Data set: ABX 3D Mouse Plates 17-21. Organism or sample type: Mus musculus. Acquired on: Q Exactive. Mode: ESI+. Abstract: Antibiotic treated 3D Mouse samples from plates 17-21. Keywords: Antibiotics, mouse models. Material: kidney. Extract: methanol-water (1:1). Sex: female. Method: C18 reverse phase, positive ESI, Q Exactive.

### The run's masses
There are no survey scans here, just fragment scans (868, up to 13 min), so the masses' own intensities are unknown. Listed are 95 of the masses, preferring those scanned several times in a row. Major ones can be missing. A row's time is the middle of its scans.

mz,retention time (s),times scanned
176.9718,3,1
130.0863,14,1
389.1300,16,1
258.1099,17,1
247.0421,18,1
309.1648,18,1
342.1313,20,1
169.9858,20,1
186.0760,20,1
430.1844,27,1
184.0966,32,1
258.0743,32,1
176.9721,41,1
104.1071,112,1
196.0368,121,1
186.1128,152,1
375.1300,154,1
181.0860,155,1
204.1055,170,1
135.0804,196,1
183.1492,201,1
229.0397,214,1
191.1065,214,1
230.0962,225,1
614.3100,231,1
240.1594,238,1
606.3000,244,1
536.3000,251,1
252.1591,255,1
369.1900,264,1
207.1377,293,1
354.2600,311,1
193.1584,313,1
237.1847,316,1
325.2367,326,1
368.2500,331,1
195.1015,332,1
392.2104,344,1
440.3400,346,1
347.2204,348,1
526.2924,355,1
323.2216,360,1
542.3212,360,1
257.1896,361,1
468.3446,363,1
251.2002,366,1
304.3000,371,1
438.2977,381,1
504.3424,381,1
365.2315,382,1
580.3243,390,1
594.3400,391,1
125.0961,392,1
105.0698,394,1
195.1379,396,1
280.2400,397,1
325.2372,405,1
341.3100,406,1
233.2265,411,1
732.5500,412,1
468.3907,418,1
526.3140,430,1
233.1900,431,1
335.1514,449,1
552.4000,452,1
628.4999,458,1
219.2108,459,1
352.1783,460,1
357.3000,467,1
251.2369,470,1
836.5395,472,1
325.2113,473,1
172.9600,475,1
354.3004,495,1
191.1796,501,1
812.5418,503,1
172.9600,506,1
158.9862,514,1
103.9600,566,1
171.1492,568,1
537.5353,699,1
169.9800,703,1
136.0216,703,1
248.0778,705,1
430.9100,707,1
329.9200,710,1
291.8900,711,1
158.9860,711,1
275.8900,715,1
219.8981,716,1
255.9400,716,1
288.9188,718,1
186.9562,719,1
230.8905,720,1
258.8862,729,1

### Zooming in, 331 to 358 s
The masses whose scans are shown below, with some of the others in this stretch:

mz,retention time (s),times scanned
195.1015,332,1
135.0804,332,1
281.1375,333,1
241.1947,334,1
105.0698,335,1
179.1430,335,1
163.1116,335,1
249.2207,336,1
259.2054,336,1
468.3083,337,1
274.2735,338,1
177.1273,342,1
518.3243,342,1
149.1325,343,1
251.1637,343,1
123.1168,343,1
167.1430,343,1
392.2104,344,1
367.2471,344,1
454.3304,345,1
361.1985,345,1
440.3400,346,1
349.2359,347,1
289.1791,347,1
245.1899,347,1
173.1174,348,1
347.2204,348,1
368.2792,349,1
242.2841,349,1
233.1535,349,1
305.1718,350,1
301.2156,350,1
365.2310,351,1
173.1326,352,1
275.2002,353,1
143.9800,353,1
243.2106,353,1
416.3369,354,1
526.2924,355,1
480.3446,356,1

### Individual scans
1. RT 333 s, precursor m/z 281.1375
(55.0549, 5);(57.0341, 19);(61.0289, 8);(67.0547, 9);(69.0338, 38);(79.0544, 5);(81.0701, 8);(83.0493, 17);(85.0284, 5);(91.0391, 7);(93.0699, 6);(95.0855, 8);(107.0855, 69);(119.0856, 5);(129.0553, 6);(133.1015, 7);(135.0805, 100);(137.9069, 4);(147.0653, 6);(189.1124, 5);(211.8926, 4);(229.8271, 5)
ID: Ion formula C15H21O5+; adduct and structure open. Confidence 1.00.
Possible structures for C15H22O6 [M+H-H2O]+ (probability): Cc1ccc(C2OC(CO)C(O)C(C(O)CO)O2)cc1C, p=0.27; Cc1ccc(C2OCC(O)C(C(O)C(O)CO)O2)cc1C, p=0.09; Cc1ccc(C2OCC(O)C(C(O)C(O)CO)O2)c(C)c1, p=0.07; none of these, p=0.57
Peaks: 55.0549: C4H7+; 57.0341: C3H5O+; 61.0289: C2H5O2+; 67.0547: C5H7+; 69.0338: C4H5O+; 79.0544: C6H7+; 81.0701: C6H9+; 83.0493: C5H7O+ (loss of C10H14O4); 85.0284: C4H5O2+ (loss of C11H16O3); 91.0391: C3H7O3+ (loss of C12H14O2); 93.0699: C7H9+ (loss of C8H12O5); 95.0855: C7H11+ (loss of C8H10O5); 107.0855: C8H11+ (loss of C7H10O5); 119.0856: C9H11+ (loss of C6H10O5); 129.0553: C6H9O3+ (loss of C9H12O2); 133.1015: C10H13+ (loss of C5H8O5); 135.0805: C9H11O+ (loss of C6H10O4); 147.0653: C6H11O4+ (loss of C9H10O); 189.1124: C9H17O4+ (loss of C6H4O)

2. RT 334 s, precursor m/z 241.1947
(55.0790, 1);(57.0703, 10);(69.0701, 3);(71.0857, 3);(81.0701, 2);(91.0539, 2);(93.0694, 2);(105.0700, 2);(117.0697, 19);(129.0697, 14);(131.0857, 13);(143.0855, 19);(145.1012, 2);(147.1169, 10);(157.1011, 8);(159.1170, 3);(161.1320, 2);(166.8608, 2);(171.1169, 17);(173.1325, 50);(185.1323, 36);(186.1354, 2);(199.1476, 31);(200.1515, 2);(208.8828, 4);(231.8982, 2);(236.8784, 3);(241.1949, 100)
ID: Ion formula C18H25+; adduct and structure open. Confidence 0.99.
Peaks: 57.0703: C4H9+ (loss of C14H16); 69.0701: C5H9+ (loss of C13H16); 71.0857: C5H11+ (loss of C13H14); 81.0701: C6H9+ (loss of C12H16); 105.0700: C8H9+ (loss of C10H16); 117.0697: C9H9+ (loss of C9H16); 129.0697: C10H9+ (loss of C8H16); 131.0857: C10H11+ (loss of C8H14); 143.0855: C11H11+ (loss of C7H14); 147.1169: C11H15+ (loss of C7H10); 157.1011: C12H13+ (loss of C6H12); 159.1170: C12H15+ (loss of C6H10); 161.1320: C12H17+ (loss of C6H8); 171.1169: C13H15+ (loss of C5H10); 173.1325: C13H17+ (loss of C5H8); 185.1323: C14H17+ (loss of C4H8); 199.1476: C15H19+ (loss of C3H6); 241.1949: C18H25+ precursor

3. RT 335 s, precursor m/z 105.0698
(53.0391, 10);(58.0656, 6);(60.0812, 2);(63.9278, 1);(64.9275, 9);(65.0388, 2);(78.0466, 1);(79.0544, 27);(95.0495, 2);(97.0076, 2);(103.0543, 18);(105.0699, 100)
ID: Ion formula C8H9+; adduct and structure open. Confidence 1.00.
Peaks: 53.0391: C4H5+ (loss of C4H4); 65.0388: C5H5+ (loss of C3H4); 79.0544: C6H7+ (loss of C2H2); 105.0699: C8H9+ precursor

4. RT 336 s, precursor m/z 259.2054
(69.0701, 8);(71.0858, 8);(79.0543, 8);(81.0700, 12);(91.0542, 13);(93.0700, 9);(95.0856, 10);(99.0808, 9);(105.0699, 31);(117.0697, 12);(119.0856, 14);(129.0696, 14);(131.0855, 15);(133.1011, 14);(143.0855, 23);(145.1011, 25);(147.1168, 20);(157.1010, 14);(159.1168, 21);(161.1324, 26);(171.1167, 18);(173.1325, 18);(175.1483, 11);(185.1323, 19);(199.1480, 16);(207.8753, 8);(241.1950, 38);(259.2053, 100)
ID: Ion formula C18H27O+; adduct and structure open. Confidence 1.00. Likely class: Fatty Acyls.
Peaks: 69.0701: C5H9+ (loss of C13H18O); 71.0858: C5H11+ (loss of C13H16O); 79.0543: C6H7+ (loss of C12H20O); 81.0700: C6H9+ (loss of C12H18O); 91.0542: C7H7+ (loss of C11H20O); 93.0700: C7H9+ (loss of C11H18O); 95.0856: C7H11+ (loss of C11H16O); 99.0808: C6H11O+ (loss of C12H16); 105.0699: C8H9+ (loss of C10H18O); 117.0697: C9H9+ (loss of C9H18O); 119.0856: C9H11+ (loss of C9H16O); 129.0696: C10H9+ (loss of C8H18O); 131.0855: C10H11+ (loss of C8H16O); 133.1011: C10H13+ (loss of C8H14O); 143.0855: C11H11+ (loss of C7H16O); 145.1011: C11H13+ (loss of C7H14O); 147.1168: C11H15+ (loss of C7H12O); 157.1010: C12H13+ (loss of C6H14O); 159.1168: C12H15+ (loss of C6H12O); 161.1324: C12H17+ (loss of C6H10O); 171.1167: C13H15+ (loss of C5H12O); 173.1325: C13H17+ (loss of C5H10O); 175.1483: C13H19+ (loss of C5H8O); 185.1323: C14H17+ (loss of C4H10O); 199.1480: C15H19+ (loss of C3H8O); 241.1950: C18H25+ (loss of H2O); 259.2053: C18H27O+ precursor

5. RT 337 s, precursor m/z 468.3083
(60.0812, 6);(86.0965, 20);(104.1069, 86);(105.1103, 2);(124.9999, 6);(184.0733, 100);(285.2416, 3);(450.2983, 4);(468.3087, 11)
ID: [M+H]+ of LPC 14:0, C22H46NO7P (rule-based lipid annotation).
Peaks: 60.0812: C3H10N+; 86.0965: C5H12N+; 104.1069: C5H14NO+; 124.9999: C2H6O4P+; 184.0733: C5H15NO4P+; 450.2983: C22H45NO6P+ (loss of H2O); 468.3087: C22H47NO7P+ precursor

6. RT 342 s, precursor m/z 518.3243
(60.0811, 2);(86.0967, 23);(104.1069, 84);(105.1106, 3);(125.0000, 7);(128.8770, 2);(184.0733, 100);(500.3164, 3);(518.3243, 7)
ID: lysophosphatidylcholine; LPC 18:3; C26H48NO7P; [M+H]+.
Peaks: 86.0967: C5H12N+; 104.1069: C5H14NO+; 125.0000: C2H6O4P+; 184.0733: C5H15NO4P+; 518.3243: C26H49NO7P+ precursor

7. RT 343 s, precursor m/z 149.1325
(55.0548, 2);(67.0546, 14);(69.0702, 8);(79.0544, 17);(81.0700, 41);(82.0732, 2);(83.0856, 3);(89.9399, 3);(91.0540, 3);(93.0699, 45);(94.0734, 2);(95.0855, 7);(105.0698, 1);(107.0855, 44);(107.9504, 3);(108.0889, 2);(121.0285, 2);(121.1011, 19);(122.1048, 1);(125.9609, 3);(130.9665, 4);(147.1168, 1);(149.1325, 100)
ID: Ion formula C11H17+; adduct and structure open. Confidence 1.00.
Peaks: 55.0548: C4H7+ (loss of C7H10); 67.0546: C5H7+ (loss of C6H10); 69.0702: C5H9+ (loss of C6H8); 79.0544: C6H7+ (loss of C5H10); 81.0700: C6H9+ (loss of C5H8); 83.0856: C6H11+ (loss of C5H6); 91.0540: C7H7+ (loss of C4H10); 93.0699: C7H9+ (loss of C4H8); 95.0855: C7H11+ (loss of C4H6); 107.0855: C8H11+ (loss of C3H6); 121.1011: C9H13+ (loss of C2H4); 149.1325: C11H17+ precursor

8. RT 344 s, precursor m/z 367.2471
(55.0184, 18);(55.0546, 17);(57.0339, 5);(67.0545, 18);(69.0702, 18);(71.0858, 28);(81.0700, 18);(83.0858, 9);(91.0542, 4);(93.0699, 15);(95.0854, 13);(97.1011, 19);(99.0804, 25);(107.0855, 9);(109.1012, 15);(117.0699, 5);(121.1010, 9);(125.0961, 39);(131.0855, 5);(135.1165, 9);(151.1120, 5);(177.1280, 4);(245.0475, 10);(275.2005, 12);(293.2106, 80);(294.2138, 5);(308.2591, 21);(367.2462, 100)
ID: Ion formula C21H35O5+; adduct and structure open. Confidence 0.96.
Peaks: 55.0184: C3H3O+; 55.0546: C4H7+; 57.0339: C3H5O+; 67.0545: C5H7+; 69.0702: C5H9+; 71.0858: C5H11+; 81.0700: C6H9+; 83.0858: C6H11+; 91.0542: C7H7+; 93.0699: C7H9+; 95.0854: C7H11+; 97.1011: C7H13+; 99.0804: C6H11O+; 107.0855: C8H11+; 109.1012: C8H13+; 117.0699: C9H9+; 121.1010: C9H13+; 125.0961: C8H13O+; 131.0855: C10H11+; 135.1165: C10H15+; 151.1120: C10H15O+; 177.1280: C12H17O+ (loss of C9H18O4); 275.2005: C18H27O2+ (loss of C3H8O3); 293.2106: C18H29O3+ (loss of C3H6O2); 367.2462: C21H35O5+ precursor

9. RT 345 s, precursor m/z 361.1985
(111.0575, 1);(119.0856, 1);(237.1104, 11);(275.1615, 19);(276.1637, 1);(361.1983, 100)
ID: C19H30NaO5+; most likely C19H30O5 as [M+Na]+. No structure assigned. Confidence 0.97.
Peaks: 237.1104: C11H18NaO4+ (loss of C8H12O); 275.1615: C15H24NaO3+ (loss of C4H6O2); 361.1983: C19H30NaO5+ precursor

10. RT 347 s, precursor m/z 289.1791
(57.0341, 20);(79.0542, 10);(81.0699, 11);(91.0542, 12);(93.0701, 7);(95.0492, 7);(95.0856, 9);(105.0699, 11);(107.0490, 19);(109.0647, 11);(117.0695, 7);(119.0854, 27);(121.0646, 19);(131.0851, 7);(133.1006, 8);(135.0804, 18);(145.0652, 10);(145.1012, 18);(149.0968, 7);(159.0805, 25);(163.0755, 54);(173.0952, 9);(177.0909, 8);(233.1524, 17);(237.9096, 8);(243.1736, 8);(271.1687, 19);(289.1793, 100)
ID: Ion formula C18H25O3+; adduct and structure open. Confidence 1.00.
Peaks: 57.0341: C3H5O+; 79.0542: C6H7+; 81.0699: C6H9+; 91.0542: C7H7+ (loss of C11H18O3); 93.0701: C7H9+ (loss of C11H16O3); 95.0492: C6H7O+ (loss of C12H18O2); 95.0856: C7H11+ (loss of C11H14O3); 105.0699: C8H9+ (loss of C10H16O3); 107.0490: C7H7O+ (loss of C11H18O2); 109.0647: C7H9O+ (loss of C11H16O2); 117.0695: C9H9+ (loss of C9H16O3); 119.0854: C9H11+ (loss of C9H14O3); 121.0646: C8H9O+ (loss of C10H16O2); 131.0851: C10H11+ (loss of C8H14O3); 133.1006: C10H13+ (loss of C8H12O3); 135.0804: C9H11O+ (loss of C9H14O2); 145.0652: C10H9O+ (loss of C8H16O2); 145.1012: C11H13+ (loss of C7H12O3); 149.0968: C10H13O+ (loss of C8H12O2); 159.0805: C11H11O+ (loss of C7H14O2); 163.0755: C10H11O2+ (loss of C8H14O); 173.0952: C12H13O+ (loss of C6H12O2); 177.0909: C11H13O2+ (loss of C7H12O); 243.1736: C17H23O+ (loss of CH2O2); 271.1687: C18H23O2+ (loss of H2O); 289.1793: C18H25O3+ precursor

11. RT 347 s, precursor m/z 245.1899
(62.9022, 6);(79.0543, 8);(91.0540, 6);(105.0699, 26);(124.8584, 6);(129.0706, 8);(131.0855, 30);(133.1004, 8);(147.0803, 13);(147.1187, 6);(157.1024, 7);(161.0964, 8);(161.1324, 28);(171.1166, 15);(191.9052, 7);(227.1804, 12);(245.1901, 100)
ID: Ion formula C17H25O+; adduct and structure open. Confidence 1.00.
Possible structures for C17H26O2 [M+H-H2O]+ (probability): 5-(4-hexylphenyl)pentanoic acid, CCCCCCc1ccc(CCCCC(=O)O)cc1, p=0.06; 6-(4-pentylphenyl)hexanoic acid, CCCCCc1ccc(CCCCCC(=O)O)cc1, p=0.05; none of these, p=0.89
Peaks: 79.0543: C6H7+ (loss of C11H18O); 91.0540: C7H7+ (loss of C10H18O); 105.0699: C8H9+ (loss of C9H16O); 129.0706: C10H9+ (loss of C7H16O); 131.0855: C10H11+ (loss of C7H14O); 133.1004: C10H13+ (loss of C7H12O); 147.0803: C10H11O+ (loss of C7H14); 161.0964: C11H13O+ (loss of C6H12); 161.1324: C12H17+ (loss of C5H8O); 171.1166: C13H15+ (loss of C4H10O); 227.1804: C17H23+ (loss of H2O); 245.1901: C17H25O+ precursor

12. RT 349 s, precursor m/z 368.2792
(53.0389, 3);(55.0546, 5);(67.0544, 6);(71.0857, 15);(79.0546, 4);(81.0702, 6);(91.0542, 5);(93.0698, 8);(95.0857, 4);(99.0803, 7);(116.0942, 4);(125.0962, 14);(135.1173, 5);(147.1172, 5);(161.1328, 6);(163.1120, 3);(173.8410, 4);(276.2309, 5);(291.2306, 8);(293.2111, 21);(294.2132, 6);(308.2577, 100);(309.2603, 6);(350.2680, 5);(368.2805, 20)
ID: Ion formula C21H38NO4+; adduct and structure open. Confidence 0.98.
Peaks: 55.0546: C4H7+; 67.0544: C5H7+; 71.0857: C5H11+; 81.0702: C6H9+; 91.0542: C7H7+; 93.0698: C7H9+; 99.0803: C6H11O+; 125.0962: C8H13O+; 135.1173: C10H15+; 147.1172: C11H15+; 161.1328: C12H17+; 293.2111: C18H29O3+ (loss of C3H9NO); 308.2577: C19H34NO2+ (loss of C2H4O2); 350.2680: C21H36NO3+ (loss of H2O); 368.2805: C21H38NO4+ precursor

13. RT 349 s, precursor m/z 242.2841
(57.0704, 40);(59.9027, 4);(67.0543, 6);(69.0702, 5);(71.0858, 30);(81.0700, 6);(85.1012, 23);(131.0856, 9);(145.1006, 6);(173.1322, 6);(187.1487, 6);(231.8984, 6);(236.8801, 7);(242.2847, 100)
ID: Ion formula C16H36N+; adduct and structure open. Confidence 1.00.
Peaks: 57.0704: C4H9+ (loss of C12H27N); 69.0702: C5H9+; 71.0858: C5H11+ (loss of C11H25N); 85.1012: C6H13+ (loss of C10H23N); 242.2847: C16H36N+ precursor

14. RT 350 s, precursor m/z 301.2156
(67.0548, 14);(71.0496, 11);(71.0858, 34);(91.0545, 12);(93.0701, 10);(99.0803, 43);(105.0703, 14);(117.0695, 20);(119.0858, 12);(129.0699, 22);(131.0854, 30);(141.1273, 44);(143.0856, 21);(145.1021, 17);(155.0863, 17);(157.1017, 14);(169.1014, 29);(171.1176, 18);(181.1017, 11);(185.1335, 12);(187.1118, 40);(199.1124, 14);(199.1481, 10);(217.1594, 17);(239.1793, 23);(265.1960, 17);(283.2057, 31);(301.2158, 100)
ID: Ion formula C20H29O2+; adduct and structure open. Confidence 0.99.
Peaks: 67.0548: C5H7+; 71.0496: C4H7O+; 71.0858: C5H11+; 91.0545: C7H7+; 93.0701: C7H9+; 99.0803: C6H11O+; 105.0703: C8H9+ (loss of C12H20O2); 117.0695: C9H9+ (loss of C11H20O2); 119.0858: C9H11+ (loss of C11H18O2); 129.0699: C10H9+ (loss of C10H20O2); 131.0854: C10H11+ (loss of C10H18O2); 141.1273: C9H17O+ (loss of C11H12O); 143.0856: C11H11+ (loss of C9H18O2); 145.1021: C11H13+ (loss of C9H16O2); 155.0863: C12H11+ (loss of C8H18O2); 157.1017: C12H13+ (loss of C8H16O2); 169.1014: C13H13+ (loss of C7H16O2); 171.1176: C13H15+ (loss of C7H14O2); 185.1335: C14H17+ (loss of C6H12O2); 187.1118: C13H15O+ (loss of C7H14O); 199.1124: C14H15O+ (loss of C6H14O); 199.1481: C15H19+ (loss of C5H10O2); 217.1594: C15H21O+ (loss of C5H8O); 239.1793: C18H23+ (loss of C2H6O2); 265.1960: C20H25+ (loss of 2 H2O); 283.2057: C20H27O+ (loss of H2O); 301.2158: C20H29O2+ precursor

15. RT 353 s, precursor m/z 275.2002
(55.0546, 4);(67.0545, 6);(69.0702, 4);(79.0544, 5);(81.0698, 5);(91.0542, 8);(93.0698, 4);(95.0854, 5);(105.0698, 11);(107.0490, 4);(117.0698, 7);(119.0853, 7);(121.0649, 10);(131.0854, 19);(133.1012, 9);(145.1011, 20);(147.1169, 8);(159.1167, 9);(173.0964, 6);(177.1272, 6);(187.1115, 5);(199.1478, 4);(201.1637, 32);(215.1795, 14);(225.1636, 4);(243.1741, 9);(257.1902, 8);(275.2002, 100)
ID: Ion formula C18H27O2+; adduct and structure open. Confidence 0.99.
Peaks: 55.0546: C4H7+; 67.0545: C5H7+; 69.0702: C5H9+; 79.0544: C6H7+ (loss of C12H20O2); 81.0698: C6H9+ (loss of C12H18O2); 91.0542: C7H7+ (loss of C11H20O2); 93.0698: C7H9+ (loss of C11H18O2); 95.0854: C7H11+ (loss of C11H16O2); 105.0698: C8H9+ (loss of C10H18O2); 107.0490: C7H7O+ (loss of C11H20O); 117.0698: C9H9+ (loss of C9H18O2); 119.0853: C9H11+ (loss of C9H16O2); 121.0649: C8H9O+ (loss of C10H18O); 131.0854: C10H11+ (loss of C8H16O2); 133.1012: C10H13+ (loss of C8H14O2); 145.1011: C11H13+ (loss of C7H14O2); 147.1169: C11H15+ (loss of C7H12O2); 159.1167: C12H15+ (loss of C6H12O2); 173.0964: C12H13O+ (loss of C6H14O); 177.1272: C12H17O+ (loss of C6H10O); 187.1115: C13H15O+ (loss of C5H12O); 199.1478: C15H19+ (loss of C3H8O2); 201.1637: C15H21+ (loss of C3H6O2); 215.1795: C16H23+ (loss of C2H4O2); 225.1636: C17H21+; 243.1741: C17H23O+ (loss of CH4O); 257.1902: C18H25O+ (loss of H2O); 275.2002: C18H27O2+ precursor

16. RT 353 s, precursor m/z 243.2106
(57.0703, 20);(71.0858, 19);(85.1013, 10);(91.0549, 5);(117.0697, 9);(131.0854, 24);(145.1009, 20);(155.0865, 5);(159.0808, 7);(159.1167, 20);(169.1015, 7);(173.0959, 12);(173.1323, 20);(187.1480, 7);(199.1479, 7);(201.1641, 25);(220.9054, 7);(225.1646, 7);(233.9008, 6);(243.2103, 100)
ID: Ion formula C18H27+; adduct and structure open. Confidence 0.96.
Peaks: 57.0703: C4H9+ (loss of C14H18); 71.0858: C5H11+ (loss of C13H16); 85.1013: C6H13+ (loss of C12H14); 91.0549: C7H7+ (loss of C11H20); 117.0697: C9H9+ (loss of C9H18); 131.0854: C10H11+ (loss of C8H16); 145.1009: C11H13+ (loss of C7H14); 159.1167: C12H15+ (loss of C6H12); 173.1323: C13H17+ (loss of C5H10); 187.1480: C14H19+ (loss of C4H8); 199.1479: C15H19+ (loss of C3H8); 201.1641: C15H21+ (loss of C3H6); 243.2103: C18H27+ precursor

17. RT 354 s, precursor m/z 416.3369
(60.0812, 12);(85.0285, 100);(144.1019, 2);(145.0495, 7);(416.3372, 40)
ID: CAR 16:0;O, C23H45NO5, [M+H]+; acylcarnitine by its class-specific fragments.
Peaks: 60.0812: C3H10N+; 85.0285: C4H5O2+; 145.0495: C6H9O4+; 416.3372: C23H46NO5+ precursor

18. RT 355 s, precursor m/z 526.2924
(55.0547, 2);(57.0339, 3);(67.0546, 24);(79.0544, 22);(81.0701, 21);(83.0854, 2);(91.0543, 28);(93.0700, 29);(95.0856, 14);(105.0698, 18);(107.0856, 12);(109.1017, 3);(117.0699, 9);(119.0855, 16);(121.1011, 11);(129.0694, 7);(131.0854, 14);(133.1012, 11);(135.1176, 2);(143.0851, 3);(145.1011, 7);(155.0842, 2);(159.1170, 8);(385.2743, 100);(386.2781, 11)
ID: [M+H]+ of LPE 22:6, C27H44NO7P (rule-based lipid annotation).
Peaks: 67.0546: C5H7+; 79.0544: C6H7+; 81.0701: C6H9+; 91.0543: C7H7+; 93.0700: C7H9+; 95.0856: C7H11+; 105.0698: C8H9+; 107.0856: C8H11+; 117.0699: C9H9+; 119.0855: C9H11+; 121.1011: C9H13+; 129.0694: C10H9+; 131.0854: C10H11+; 133.1012: C10H13+; 145.1011: C11H13+; 159.1170: C12H15+; 385.2743: C25H37O3+ (loss of C2H8NO4P)

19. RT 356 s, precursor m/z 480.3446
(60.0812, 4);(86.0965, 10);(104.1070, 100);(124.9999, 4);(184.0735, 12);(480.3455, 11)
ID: Ion formula C24H51NO6P+; adduct and structure open. Confidence 1.00.
Peaks: 60.0812: C3H10N+; 86.0965: C5H12N+; 104.1070: C5H14NO+; 124.9999: C2H6O4P+; 184.0735: C5H15NO4P+; 480.3455: C24H51NO6P+ precursor

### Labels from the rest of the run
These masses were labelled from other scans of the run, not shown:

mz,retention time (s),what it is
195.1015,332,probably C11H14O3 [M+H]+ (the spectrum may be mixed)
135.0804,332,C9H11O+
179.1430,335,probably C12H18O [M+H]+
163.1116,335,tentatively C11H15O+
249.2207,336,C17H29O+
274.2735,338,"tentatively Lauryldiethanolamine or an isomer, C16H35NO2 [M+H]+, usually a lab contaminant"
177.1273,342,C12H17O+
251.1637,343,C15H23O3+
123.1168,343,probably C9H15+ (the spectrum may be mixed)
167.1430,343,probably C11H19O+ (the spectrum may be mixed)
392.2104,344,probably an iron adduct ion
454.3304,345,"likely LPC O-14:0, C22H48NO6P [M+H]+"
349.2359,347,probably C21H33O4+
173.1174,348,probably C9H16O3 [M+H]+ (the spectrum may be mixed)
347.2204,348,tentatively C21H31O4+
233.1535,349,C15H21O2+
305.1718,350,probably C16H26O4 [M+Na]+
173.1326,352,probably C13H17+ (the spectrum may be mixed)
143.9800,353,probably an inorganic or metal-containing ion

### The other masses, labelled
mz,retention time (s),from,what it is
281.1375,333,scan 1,C15H21O5+
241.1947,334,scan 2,C18H25+
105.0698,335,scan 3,C8H9+
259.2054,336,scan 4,C18H27O+
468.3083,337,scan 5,"LPC 14:0, C22H46NO7P [M+H]+"
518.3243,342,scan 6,"LPC 18:3, C26H48NO7P [M+H]+"
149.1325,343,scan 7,C11H17+
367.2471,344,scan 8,C21H35O5+
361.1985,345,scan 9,probably C19H30O5 [M+Na]+
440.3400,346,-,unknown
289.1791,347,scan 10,C18H25O3+
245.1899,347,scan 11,C17H25O+
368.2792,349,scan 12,C21H38NO4+
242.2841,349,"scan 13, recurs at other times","C16H36N+ (perhaps background, or a peak's tail)"
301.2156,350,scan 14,C20H29O2+
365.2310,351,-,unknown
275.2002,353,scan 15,C18H27O2+
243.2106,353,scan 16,C18H27+
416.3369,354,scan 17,"CAR 16:0;O, C23H45NO5 [M+H]+"
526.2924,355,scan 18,"LPE 22:6, C27H44NO7P [M+H]+"
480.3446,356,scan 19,C24H51NO6P+